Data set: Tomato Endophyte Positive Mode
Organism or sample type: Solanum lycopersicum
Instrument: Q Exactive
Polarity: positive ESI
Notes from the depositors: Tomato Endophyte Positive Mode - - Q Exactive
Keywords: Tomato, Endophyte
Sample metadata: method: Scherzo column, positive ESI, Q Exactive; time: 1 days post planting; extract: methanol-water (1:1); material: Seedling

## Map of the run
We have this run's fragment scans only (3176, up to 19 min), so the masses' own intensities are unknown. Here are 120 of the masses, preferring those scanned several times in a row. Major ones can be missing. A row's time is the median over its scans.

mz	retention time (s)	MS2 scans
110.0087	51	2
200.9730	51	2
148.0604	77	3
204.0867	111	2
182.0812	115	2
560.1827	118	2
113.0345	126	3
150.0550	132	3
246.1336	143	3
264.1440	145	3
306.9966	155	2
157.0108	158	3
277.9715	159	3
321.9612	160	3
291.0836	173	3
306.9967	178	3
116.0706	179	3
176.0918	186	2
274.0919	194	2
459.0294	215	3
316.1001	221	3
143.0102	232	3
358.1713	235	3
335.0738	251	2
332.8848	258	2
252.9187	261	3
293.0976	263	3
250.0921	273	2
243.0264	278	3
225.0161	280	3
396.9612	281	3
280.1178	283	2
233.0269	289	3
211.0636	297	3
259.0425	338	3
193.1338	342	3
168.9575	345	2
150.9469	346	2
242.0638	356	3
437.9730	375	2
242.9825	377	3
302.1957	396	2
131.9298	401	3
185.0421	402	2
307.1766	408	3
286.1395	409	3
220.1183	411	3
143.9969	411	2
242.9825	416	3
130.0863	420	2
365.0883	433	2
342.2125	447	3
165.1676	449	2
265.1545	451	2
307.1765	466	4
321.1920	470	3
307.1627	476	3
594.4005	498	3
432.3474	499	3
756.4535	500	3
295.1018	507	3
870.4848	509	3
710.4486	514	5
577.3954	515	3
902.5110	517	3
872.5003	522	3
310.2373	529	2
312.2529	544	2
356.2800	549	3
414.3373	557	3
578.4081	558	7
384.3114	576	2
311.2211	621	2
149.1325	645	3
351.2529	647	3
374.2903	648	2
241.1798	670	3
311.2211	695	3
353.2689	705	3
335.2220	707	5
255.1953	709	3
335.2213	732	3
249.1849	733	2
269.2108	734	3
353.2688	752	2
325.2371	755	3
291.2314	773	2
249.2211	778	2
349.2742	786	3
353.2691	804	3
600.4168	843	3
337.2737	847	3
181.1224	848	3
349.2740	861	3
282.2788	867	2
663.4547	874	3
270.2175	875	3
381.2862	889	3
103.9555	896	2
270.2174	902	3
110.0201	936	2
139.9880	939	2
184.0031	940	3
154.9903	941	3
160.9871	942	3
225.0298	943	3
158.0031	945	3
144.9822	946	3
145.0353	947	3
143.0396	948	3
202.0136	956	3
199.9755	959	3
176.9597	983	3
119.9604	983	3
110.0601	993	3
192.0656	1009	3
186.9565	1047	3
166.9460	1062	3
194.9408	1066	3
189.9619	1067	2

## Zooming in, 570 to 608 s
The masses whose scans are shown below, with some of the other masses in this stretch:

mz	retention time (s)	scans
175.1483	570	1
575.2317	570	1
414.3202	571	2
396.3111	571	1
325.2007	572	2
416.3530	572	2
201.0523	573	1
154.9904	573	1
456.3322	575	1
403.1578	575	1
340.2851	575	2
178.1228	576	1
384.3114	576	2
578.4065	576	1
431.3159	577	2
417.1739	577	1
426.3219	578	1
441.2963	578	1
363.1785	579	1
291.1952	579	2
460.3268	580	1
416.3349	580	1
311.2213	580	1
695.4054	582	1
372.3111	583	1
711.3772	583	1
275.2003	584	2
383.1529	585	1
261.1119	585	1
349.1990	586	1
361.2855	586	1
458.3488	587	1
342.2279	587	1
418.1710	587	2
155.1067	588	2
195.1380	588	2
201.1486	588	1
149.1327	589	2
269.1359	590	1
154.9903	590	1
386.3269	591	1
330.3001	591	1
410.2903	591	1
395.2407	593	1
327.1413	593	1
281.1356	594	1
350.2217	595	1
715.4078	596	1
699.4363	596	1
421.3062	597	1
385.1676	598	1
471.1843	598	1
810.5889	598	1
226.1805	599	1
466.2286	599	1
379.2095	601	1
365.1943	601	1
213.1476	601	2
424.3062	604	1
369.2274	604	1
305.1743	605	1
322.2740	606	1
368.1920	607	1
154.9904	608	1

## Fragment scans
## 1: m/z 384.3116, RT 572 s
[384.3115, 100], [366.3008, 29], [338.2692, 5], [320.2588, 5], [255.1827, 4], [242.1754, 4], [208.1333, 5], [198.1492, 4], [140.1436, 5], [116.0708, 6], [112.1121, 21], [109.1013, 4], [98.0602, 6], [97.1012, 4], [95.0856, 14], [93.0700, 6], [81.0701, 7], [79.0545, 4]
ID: Ion formula C22H42NO4+; adduct and structure open.
Peak formulas, by exact mass: 384.3115: C22H42NO4+ (precursor) | 366.3008: C22H40NO3+ (loss of H2O) | 338.2692: C20H36NO3+ (loss of C2H6O) | 320.2588: C20H34NO2+ | 242.1754: C13H24NO3+ | 208.1333: C12H18NO2+ | 198.1492: C11H20NO2+ | 140.1436: C9H18N+ | 116.0708: C5H10NO2+ | 112.1121: C7H14N+ | 109.1013: C8H13+ | 98.0602: C5H8NO+ | 97.1012: C7H13+ | 95.0856: C7H11+ | 93.0700: C7H9+ | 81.0701: C6H9+ | 79.0545: C6H7+

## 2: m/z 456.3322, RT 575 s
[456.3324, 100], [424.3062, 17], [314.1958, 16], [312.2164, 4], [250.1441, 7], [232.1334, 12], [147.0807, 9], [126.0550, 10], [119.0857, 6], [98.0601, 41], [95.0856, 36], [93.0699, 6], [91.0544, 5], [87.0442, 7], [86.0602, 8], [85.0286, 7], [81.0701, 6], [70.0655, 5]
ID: Tentative composition C25H46NO6+.
Peak formulas, by exact mass: 456.3324: C25H46NO6+ (precursor) | 424.3062: C24H42NO5+ (loss of CH4O) | 314.1958: C16H28NO5+ | 312.2164: C17H30NO4+ | 250.1441: C14H20NO3+ | 232.1334: C14H18NO2+ | 147.0807: C10H11O+ | 126.0550: C6H8NO2+ | 119.0857: C9H11+ | 98.0601: C5H8NO+ | 95.0856: C7H11+ | 93.0699: C7H9+ | 91.0544: C7H7+ | 87.0442: C4H7O2+ | 86.0602: C4H8NO+ | 85.0286: C4H5O2+ | 81.0701: C6H9+ | 70.0655: C4H8N+

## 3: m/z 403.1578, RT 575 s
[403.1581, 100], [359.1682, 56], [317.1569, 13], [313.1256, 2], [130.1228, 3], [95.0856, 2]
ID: Ion C16H28NaO10+, likely [M+Na]+ of C16H28O10; structure open.
Peak formulas, by exact mass: 403.1581: C16H28NaO10+ (precursor) | 359.1682: C15H28NaO8+ (loss of CO2) | 317.1569: C13H26NaO7+ (loss of C3H2O3) | 313.1256: C13H22NaO7+ (loss of C3H6O3) | 95.0856: C7H11+

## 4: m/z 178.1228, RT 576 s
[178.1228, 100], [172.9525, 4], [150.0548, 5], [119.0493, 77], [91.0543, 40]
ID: Ion formula C11H16NO+; adduct and structure open.
Peak formulas, by exact mass: 178.1228: C11H16NO+ (precursor) | 119.0493: C8H7O+ (loss of C3H9N) | 91.0543: C7H7+ (loss of C4H9NO)
Possible structures for C11H16NO [M]+ (probability): [(E)-2-(4-hydroxyphenyl)ethenyl]-trimethylazanium, C[N+](C)(C)C=Cc1ccc(O)cc1, p=0.12 | trimethyl(phenacyl)azanium, C[N+](C)(C)CC(=O)c1ccccc1, p=0.10 | trimethyl-(4-methylbenzoyl)azanium, Cc1ccc(C(=O)[N+](C)(C)C)cc1, p=0.06 | (2-formylphenyl)methyl-trimethylazanium, C[N+](C)(C)Cc1ccccc1C=O, p=0.05 | other, p=0.67

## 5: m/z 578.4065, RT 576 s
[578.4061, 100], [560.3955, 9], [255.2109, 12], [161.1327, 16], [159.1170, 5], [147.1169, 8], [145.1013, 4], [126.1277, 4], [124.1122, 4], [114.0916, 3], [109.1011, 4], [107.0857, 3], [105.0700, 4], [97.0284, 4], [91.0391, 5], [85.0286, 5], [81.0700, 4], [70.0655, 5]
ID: Ion formula C33H56NO7+; adduct and structure open. Likely class: Steroids and steroid derivatives.
Peak formulas, by exact mass: 578.4061: C33H56NO7+ (precursor) | 560.3955: C33H54NO6+ (loss of H2O) | 255.2109: C19H27+ | 161.1327: C12H17+ | 159.1170: C12H15+ | 147.1169: C11H15+ | 145.1013: C11H13+ | 126.1277: C8H16N+ | 124.1122: C8H14N+ | 114.0916: C6H12NO+ | 109.1011: C8H13+ | 107.0857: C8H11+ | 105.0700: C8H9+ | 97.0284: C5H5O2+ | 91.0391: C3H7O3+ | 85.0286: C4H5O2+ | 81.0700: C6H9+ | 70.0655: C4H8N+

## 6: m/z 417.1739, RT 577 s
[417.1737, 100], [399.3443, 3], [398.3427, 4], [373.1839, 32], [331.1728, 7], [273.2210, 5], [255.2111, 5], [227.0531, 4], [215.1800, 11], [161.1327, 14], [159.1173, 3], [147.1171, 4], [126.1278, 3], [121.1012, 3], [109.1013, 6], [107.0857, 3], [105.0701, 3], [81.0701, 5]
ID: Tentative composition C17H30NaO10+.
Peak formulas, by exact mass: 417.1737: C17H30NaO10+ (precursor) | 373.1839: C16H30NaO8+ (loss of CO2) | 331.1728: C14H28NaO7+ (loss of C3H2O3) | 227.0531: C8H12NaO6+ | 161.1327: C12H17+ | 159.1173: C12H15+ | 147.1171: C11H15+ | 121.1012: C9H13+ | 109.1013: C8H13+ | 107.0857: C8H11+ | 105.0701: C8H9+ | 81.0701: C6H9+

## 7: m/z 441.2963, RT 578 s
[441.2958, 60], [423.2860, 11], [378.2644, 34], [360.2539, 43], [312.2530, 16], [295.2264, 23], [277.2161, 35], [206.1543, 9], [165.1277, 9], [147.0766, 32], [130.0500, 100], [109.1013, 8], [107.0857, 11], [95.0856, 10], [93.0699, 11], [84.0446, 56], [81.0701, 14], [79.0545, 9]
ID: Ion C23H41N2O6+, likely [M+H]+ of C23H40N2O6; structure open. Likely class: Carboxylic acids and derivatives.
Peak formulas, by exact mass: 441.2958: C23H41N2O6+ (precursor) | 423.2860: C23H39N2O5+ (loss of H2O) | 378.2644: C22H36NO4+ (loss of CH5NO2) | 360.2539: C22H34NO3+ | 312.2530: C18H34NO3+ | 295.2264: C18H31O3+ | 277.2161: C18H29O2+ | 206.1543: C13H20NO+ | 165.1277: C11H17O+ | 147.0766: C5H11N2O3+ | 130.0500: C5H8NO3+ | 109.1013: C8H13+ | 107.0857: C8H11+ | 95.0856: C7H11+ | 93.0699: C7H9+ | 84.0446: C4H6NO+ | 81.0701: C6H9+ | 79.0545: C6H7+

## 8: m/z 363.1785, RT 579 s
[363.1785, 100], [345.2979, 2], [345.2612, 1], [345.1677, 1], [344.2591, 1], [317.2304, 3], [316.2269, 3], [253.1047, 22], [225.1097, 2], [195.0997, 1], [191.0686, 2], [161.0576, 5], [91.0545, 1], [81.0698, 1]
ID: By mass alone: 81.0698 C6H9+. Tentative formulas, best first: C18H28NaO6+ 0.27. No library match.

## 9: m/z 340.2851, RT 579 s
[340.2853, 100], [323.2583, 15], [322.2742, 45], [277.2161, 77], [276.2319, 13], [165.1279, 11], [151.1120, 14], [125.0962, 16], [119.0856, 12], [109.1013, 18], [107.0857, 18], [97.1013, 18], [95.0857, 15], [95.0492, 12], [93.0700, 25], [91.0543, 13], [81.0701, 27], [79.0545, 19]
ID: Ion formula C20H38NO3+; adduct and structure open.
Peak formulas, by exact mass: 340.2853: C20H38NO3+ (precursor) | 323.2583: C20H35O3+ (loss of NH3) | 322.2742: C20H36NO2+ (loss of H2O) | 277.2161: C18H29O2+ | 276.2319: C18H30NO+ | 165.1279: C11H17O+ | 151.1120: C10H15O+ | 125.0962: C8H13O+ | 119.0856: C9H11+ | 109.1013: C8H13+ | 107.0857: C8H11+ | 97.1013: C7H13+ | 95.0857: C7H11+ | 95.0492: C6H7O+ | 93.0700: C7H9+ | 91.0543: C7H7+ | 81.0701: C6H9+ | 79.0545: C6H7+

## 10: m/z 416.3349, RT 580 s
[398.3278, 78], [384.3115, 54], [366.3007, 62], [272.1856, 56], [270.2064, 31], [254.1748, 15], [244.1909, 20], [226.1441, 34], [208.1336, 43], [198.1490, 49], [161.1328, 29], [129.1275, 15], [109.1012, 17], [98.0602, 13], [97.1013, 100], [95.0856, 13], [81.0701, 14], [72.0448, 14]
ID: By mass alone: 161.1328 C12H17+, 129.1275 C8H17O+, 109.1012 C8H13+, 98.0602 C5H8NO+, 97.1013 C7H13+, 95.0856 C7H11+, 81.0701 C6H9+, 72.0448 C3H6NO+. No formula scored well. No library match.

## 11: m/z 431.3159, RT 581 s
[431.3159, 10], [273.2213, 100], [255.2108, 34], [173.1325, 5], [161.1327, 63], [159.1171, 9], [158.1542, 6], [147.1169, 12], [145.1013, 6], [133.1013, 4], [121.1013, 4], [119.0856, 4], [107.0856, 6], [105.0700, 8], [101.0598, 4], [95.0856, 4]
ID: Ion C27H43O4+, likely [M+H]+ of C27H42O4; structure open.
Peak formulas, by exact mass: 431.3159: C27H43O4+ (precursor) | 273.2213: C19H29O+ | 255.2108: C19H27+ | 173.1325: C13H17+ | 161.1327: C12H17+ | 159.1171: C12H15+ | 147.1169: C11H15+ | 145.1013: C11H13+ | 133.1013: C10H13+ | 121.1013: C9H13+ | 119.0856: C9H11+ | 107.0856: C8H11+ | 105.0700: C8H9+ | 101.0598: C5H9O2+ | 95.0856: C7H11+

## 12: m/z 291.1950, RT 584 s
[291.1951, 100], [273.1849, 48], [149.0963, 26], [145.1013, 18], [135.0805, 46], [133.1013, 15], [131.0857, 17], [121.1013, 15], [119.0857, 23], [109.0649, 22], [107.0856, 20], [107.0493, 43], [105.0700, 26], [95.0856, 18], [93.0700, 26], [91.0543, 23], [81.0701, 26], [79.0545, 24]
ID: Ion formula C18H27O3+; adduct and structure open.
Peak formulas, by exact mass: 291.1951: C18H27O3+ (precursor) | 273.1849: C18H25O2+ (loss of H2O) | 149.0963: C10H13O+ | 145.1013: C11H13+ | 135.0805: C9H11O+ | 133.1013: C10H13+ | 131.0857: C10H11+ | 121.1013: C9H13+ | 119.0857: C9H11+ | 109.0649: C7H9O+ | 107.0856: C8H11+ | 107.0493: C7H7O+ | 105.0700: C8H9+ | 95.0856: C7H11+ | 93.0700: C7H9+ | 91.0543: C7H7+ | 81.0701: C6H9+ | 79.0545: C6H7+

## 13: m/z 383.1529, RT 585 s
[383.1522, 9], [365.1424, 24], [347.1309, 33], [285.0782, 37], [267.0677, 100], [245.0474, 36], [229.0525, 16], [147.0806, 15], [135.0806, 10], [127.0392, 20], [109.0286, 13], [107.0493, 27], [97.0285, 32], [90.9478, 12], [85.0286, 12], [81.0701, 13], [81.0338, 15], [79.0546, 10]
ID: Reads as iron adduct ion (FeC18H31O5+). A better scan would help confirm this.

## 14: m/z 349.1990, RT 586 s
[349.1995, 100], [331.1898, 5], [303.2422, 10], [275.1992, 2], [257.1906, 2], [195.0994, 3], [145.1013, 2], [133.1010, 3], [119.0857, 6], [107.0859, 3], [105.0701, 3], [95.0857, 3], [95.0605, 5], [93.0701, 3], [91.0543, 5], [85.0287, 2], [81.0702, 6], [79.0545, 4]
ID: Ion C18H30NaO5+, likely [M+Na]+ of C18H30O5; structure open.
Peak formulas, by exact mass: 349.1995: C18H30NaO5+ (precursor) | 331.1898: C18H28NaO4+ (loss of H2O) | 275.1992: C16H28NaO2+ (loss of C2H2O3) | 257.1906: C18H25O+ | 195.0994: C9H16NaO3+ | 145.1013: C11H13+ | 133.1010: C10H13+ | 119.0857: C9H11+ | 107.0859: C8H11+ | 105.0701: C8H9+ | 95.0857: C7H11+ | 93.0701: C7H9+ | 91.0543: C7H7+ | 85.0287: C4H5O2+ | 81.0702: C6H9+ | 79.0545: C6H7+

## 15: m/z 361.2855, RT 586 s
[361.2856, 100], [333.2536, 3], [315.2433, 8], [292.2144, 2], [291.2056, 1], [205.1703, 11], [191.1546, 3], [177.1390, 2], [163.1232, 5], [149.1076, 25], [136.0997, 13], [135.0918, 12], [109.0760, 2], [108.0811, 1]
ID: Ion C22H37N2O2+, likely [M+H]+ of C22H36N2O2; structure open.
Peak formulas, by exact mass: 361.2856: C22H37N2O2+ (precursor) | 333.2536: C20H33N2O2+ (loss of C2H4) | 315.2433: C20H31N2O+ (loss of C2H6O) | 291.2056: C17H27N2O2+ (loss of C5H10) | 205.1703: C13H21N2+ | 191.1546: C12H19N2+ | 177.1390: C11H17N2+ | 163.1232: C10H15N2+ | 149.1076: C9H13N2+ | 136.0997: C8H12N2+• | 135.0918: C8H11N2+ | 109.0760: C6H9N2+ | 108.0811: C7H10N+

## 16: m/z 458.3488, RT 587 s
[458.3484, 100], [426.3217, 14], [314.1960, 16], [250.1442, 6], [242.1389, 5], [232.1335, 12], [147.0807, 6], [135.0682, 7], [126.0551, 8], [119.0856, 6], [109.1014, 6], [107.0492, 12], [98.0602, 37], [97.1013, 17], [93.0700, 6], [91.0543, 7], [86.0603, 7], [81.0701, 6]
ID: Neutral losses: CH4O to 426.3217. Tentative formulas, best first: C25H48NO6+ 0.60. If C25H48NO6+: peaks explained: 426.3217 C24H44NO5+, 314.1960 C16H28NO5+, 250.1442 C14H20NO3+, 242.1389 C12H20NO4+, 232.1335 C14H18NO2+, 147.0807 C10H11O+, 126.0551 C6H8NO2+, 119.0856 C9H11+, 109.1014 C8H13+, 107.0492 C7H7O+, 98.0602 C5H8NO+, 97.1013 C7H13+, 93.0700 C7H9+, 91.0543 C7H7+, 86.0603 C4H8NO+, 81.0701 C6H9+. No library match.

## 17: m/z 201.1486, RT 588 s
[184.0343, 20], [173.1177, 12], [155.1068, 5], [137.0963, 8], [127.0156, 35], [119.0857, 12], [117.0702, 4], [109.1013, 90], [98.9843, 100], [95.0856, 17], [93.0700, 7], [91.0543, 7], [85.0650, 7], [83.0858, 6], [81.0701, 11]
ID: Ion formula C11H21O3+; adduct and structure open. A better scan would help confirm this. Much of the strong signal is not assigned to this ion.

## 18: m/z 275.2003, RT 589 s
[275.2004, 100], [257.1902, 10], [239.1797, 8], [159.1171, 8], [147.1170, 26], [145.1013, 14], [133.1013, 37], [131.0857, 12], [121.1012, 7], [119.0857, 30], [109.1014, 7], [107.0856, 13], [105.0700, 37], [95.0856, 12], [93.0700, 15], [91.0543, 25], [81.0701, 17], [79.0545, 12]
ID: Ion formula C18H27O2+; adduct and structure open.
Peak formulas, by exact mass: 275.2004: C18H27O2+ (precursor) | 257.1902: C18H25O+ (loss of H2O) | 239.1797: C18H23+ (loss of 2 H2O) | 159.1171: C12H15+ | 147.1170: C11H15+ | 145.1013: C11H13+ | 133.1013: C10H13+ | 131.0857: C10H11+ | 121.1012: C9H13+ | 119.0857: C9H11+ | 109.1014: C8H13+ | 107.0856: C8H11+ | 105.0700: C8H9+ | 95.0856: C7H11+ | 93.0700: C7H9+ | 91.0543: C7H7+ | 81.0701: C6H9+ | 79.0545: C6H7+

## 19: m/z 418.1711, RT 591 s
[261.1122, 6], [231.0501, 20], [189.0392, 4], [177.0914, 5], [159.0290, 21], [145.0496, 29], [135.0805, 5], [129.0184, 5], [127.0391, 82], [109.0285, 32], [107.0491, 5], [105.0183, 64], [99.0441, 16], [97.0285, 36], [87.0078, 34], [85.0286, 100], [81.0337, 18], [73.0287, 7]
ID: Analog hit: a known compound | Cc1cc(OC2OC(COC(=O)CC(=O)O)C(O)C(O)C2O)c(C(C)C)cc1O | [M+NH4]+ | delta -14.0157 | -CH2. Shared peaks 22, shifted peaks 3. That gives C18H24O10 ([M+NH4]+). Suggests one CH2 fewer (demethylated form or lower homolog). The scaffold is a hypothesis.
Peak formulas, by exact mass: 231.0501: C9H11O7+ | 189.0392: C7H9O6+ | 177.0914: C11H13O2+ | 159.0290: C6H7O5+ | 145.0496: C6H9O4+ | 135.0805: C9H11O+ | 129.0184: C5H5O4+ | 127.0391: C6H7O3+ | 109.0285: C6H5O2+ | 105.0183: C3H5O4+ | 99.0441: C5H7O2+ | 97.0285: C5H5O2+ | 87.0078: C3H3O3+ | 85.0286: C4H5O2+ | 81.0337: C5H5O+ | 73.0287: C3H5O2+

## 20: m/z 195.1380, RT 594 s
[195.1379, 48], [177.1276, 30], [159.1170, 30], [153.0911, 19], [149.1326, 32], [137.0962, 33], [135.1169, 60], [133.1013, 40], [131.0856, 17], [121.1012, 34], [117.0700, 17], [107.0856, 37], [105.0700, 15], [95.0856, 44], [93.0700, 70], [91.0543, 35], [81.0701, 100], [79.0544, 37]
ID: Ion formula C12H19O2+; adduct and structure open.
Peak formulas, by exact mass: 195.1379: C12H19O2+ (precursor) | 177.1276: C12H17O+ (loss of H2O) | 159.1170: C12H15+ (loss of 2 H2O) | 153.0911: C9H13O2+ (loss of C3H6) | 149.1326: C11H17+ (loss of CH2O2) | 137.0962: C9H13O+ (loss of C3H6O) | 135.1169: C10H15+ (loss of C2H4O2) | 133.1013: C10H13+ (loss of C2H6O2) | 131.0856: C10H11+ | 121.1012: C9H13+ (loss of C3H6O2) | 117.0700: C9H9+ | 107.0856: C8H11+ (loss of C4H8O2) | 105.0700: C8H9+ (loss of C4H10O2) | 95.0856: C7H11+ | 93.0700: C7H9+ | 91.0543: C7H7+ | 81.0701: C6H9+ | 79.0544: C6H7+

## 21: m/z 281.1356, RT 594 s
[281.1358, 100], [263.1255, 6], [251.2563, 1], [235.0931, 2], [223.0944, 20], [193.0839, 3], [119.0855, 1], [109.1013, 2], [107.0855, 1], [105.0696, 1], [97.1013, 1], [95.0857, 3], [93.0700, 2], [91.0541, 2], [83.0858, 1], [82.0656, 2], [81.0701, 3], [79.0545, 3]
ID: Tentative composition C13H22NaO5+.
Peak formulas, by exact mass: 281.1358: C13H22NaO5+ (precursor) | 263.1255: C13H20NaO4+ (loss of H2O) | 223.0944: C10H16NaO4+ (loss of C3H6O) | 193.0839: C9H14NaO3+ (loss of C4H8O2) | 119.0855: C9H11+ | 109.1013: C8H13+ | 107.0855: C8H11+ | 105.0696: C8H9+ | 97.1013: C7H13+ | 95.0857: C7H11+ | 93.0700: C7H9+ | 91.0541: C7H7+ | 83.0858: C6H11+ | 81.0701: C6H9+ | 79.0545: C6H7+

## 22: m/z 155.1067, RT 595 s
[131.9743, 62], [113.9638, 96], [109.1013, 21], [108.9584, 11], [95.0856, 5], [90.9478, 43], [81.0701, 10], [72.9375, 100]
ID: Ion C9H15O2+, likely [M+H]+ of C9H14O2; structure open. Much of the strong signal is not assigned to this ion.

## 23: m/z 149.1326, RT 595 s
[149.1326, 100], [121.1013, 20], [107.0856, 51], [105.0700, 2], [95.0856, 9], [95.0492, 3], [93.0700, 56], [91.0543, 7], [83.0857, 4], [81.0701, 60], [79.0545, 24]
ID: Ion formula C11H17+; adduct and structure open.
Peak formulas, by exact mass: 149.1326: C11H17+ (precursor) | 121.1013: C9H13+ (loss of C2H4) | 107.0856: C8H11+ (loss of C3H6) | 105.0700: C8H9+ (loss of C3H8) | 95.0856: C7H11+ (loss of C4H6) | 93.0700: C7H9+ (loss of C4H8) | 91.0543: C7H7+ (loss of C4H10) | 83.0857: C6H11+ (loss of C5H6) | 81.0701: C6H9+ (loss of C5H8) | 79.0545: C6H7+ (loss of C5H10)

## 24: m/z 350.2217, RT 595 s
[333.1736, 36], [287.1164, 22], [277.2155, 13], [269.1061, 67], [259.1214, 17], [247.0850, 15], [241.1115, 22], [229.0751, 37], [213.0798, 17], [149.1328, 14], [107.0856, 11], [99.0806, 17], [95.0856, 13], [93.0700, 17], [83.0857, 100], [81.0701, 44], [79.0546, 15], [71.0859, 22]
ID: By mass alone: 149.1328 C11H17+, 107.0856 C8H11+, 99.0806 C6H11O+, 95.0856 C7H11+, 93.0700 C7H9+, 83.0857 C6H11+, 81.0701 C6H9+, 79.0546 C6H7+, 71.0859 C5H11+. No formula scored well. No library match.

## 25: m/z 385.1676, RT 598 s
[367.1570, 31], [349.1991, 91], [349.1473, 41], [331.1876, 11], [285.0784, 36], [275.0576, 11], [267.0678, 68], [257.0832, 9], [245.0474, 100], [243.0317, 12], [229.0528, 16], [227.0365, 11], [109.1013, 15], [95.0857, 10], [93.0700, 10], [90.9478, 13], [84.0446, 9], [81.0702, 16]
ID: Reads as iron adduct ion (FeC18H33O5+).

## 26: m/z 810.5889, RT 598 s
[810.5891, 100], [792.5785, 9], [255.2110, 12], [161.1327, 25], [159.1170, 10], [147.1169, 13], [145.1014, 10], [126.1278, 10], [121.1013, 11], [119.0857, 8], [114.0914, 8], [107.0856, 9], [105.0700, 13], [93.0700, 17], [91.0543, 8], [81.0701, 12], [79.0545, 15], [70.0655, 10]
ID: Neutral losses: H2O to 792.5785. By mass alone: 161.1327 C12H17+, 159.1170 C12H15+, 147.1169 C11H15+, 145.1014 C11H13+, 126.1278 C8H16N+, 121.1013 C9H13+, 119.0857 C9H11+, 114.0914 C6H12NO+, 107.0856 C8H11+, 105.0700 C8H9+, 93.0700 C7H9+, 91.0543 C7H7+, 81.0701 C6H9+, 79.0545 C6H7+, 70.0655 C4H8N+. No formula scored well. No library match.

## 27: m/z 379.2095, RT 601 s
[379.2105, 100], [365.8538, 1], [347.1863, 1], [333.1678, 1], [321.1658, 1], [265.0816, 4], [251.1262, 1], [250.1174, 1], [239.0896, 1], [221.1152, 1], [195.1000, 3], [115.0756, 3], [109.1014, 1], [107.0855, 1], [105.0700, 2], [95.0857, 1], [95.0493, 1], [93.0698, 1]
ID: Ion C19H32NaO6+, likely [M+Na]+ of C19H32O6; structure open. A better scan would help confirm this.
Peak formulas, by exact mass: 379.2105: C19H32NaO6+ (precursor) | 333.1678: C17H26NaO5+ (loss of C2H6O) | 251.1262: C12H20NaO4+ | 239.0896: C10H16NaO5+ | 221.1152: C11H18NaO3+ | 195.1000: C9H16NaO3+ | 115.0756: C6H11O2+ | 109.1014: C8H13+ | 107.0855: C8H11+ | 105.0700: C8H9+ | 95.0857: C7H11+ | 95.0493: C6H7O+ | 93.0698: C7H9+

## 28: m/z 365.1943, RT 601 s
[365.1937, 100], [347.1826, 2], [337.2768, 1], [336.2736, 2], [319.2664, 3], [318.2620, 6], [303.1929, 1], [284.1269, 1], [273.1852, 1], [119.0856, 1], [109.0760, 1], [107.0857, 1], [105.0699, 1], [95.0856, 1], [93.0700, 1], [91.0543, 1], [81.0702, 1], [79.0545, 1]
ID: Tentative composition C18H30NaO6+. The call may need more than this one scan.
Peak formulas, by exact mass: 365.1937: C18H30NaO6+ (precursor) | 347.1826: C18H28NaO5+ (loss of H2O) | 303.1929: C17H28NaO3+ (loss of CH2O3) | 273.1852: C18H25O2+ | 119.0856: C9H11+ | 107.0857: C8H11+ | 105.0699: C8H9+ | 95.0856: C7H11+ | 93.0700: C7H9+ | 91.0543: C7H7+ | 81.0702: C6H9+ | 79.0545: C6H7+

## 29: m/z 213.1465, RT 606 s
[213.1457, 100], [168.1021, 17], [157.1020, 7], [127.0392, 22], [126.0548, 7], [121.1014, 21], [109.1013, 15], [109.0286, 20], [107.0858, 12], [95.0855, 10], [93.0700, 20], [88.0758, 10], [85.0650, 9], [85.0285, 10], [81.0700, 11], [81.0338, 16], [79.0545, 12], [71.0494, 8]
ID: No formula scored well. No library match.

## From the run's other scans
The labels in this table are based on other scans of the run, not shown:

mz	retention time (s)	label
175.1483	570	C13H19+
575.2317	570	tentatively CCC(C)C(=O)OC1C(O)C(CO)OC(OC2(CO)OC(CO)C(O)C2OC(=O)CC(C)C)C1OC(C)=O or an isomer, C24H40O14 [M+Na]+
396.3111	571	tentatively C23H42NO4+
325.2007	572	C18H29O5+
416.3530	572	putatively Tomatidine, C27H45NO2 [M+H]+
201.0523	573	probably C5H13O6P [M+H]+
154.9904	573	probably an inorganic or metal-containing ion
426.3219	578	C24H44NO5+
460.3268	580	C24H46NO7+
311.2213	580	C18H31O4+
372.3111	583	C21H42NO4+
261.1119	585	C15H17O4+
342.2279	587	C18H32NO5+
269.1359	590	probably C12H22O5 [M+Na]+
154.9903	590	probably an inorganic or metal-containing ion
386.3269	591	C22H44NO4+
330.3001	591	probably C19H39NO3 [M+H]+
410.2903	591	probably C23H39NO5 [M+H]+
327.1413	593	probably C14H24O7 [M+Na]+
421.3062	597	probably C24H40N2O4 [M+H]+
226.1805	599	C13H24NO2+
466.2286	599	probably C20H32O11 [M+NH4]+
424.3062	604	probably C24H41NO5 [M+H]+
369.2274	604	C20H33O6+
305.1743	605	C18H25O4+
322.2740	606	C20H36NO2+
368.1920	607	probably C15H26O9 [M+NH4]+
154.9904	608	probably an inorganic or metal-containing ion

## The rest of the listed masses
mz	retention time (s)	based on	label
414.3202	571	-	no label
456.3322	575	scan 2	tentatively C25H46NO6+
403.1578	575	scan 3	probably C16H28O10 [M+Na]+
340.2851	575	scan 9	C20H38NO3+
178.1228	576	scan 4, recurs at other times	C11H16NO+ (perhaps background, or a peak's tail)
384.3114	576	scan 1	C22H42NO4+
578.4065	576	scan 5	C33H56NO7+
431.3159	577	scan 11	probably C27H42O4 [M+H]+
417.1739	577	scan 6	tentatively C17H30NaO10+
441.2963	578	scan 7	probably C23H40N2O6 [M+H]+
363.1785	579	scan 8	no label
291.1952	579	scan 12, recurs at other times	C18H27O3+ (perhaps background, or a peak's tail)
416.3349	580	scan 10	no label
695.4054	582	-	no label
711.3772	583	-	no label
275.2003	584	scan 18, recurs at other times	C18H27O2+ (perhaps background, or a peak's tail)
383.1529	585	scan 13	probably an iron adduct ion
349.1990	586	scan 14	probably C18H30O5 [M+Na]+
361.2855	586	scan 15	probably C22H36N2O2 [M+H]+
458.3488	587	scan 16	no label
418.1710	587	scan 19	probably C18H24O10 [M+NH4]+
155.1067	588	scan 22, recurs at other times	probably C9H14O2 [M+H]+ (the spectrum may be mixed) (perhaps background, or a peak's tail)
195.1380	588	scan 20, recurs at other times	C12H19O2+ (perhaps background, or a peak's tail)
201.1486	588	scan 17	probably C11H21O3+ (the spectrum may be mixed)
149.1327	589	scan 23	C11H17+
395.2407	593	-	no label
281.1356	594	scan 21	tentatively C13H22NaO5+
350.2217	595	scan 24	no label
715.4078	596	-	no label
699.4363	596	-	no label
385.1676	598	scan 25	probably an iron adduct ion
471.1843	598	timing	probably [M+Na]+ of the molecule that gives 466.2286 (C20H32O11)
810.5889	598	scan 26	no label
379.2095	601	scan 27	probably C19H32O6 [M+Na]+
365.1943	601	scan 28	tentatively C18H30NaO6+
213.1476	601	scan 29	no label

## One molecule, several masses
- At 599 s, 2 masses probably come from one molecule, C20H32O11: 466.2286 [M+NH4]+ and 471.1843 [M+Na]+.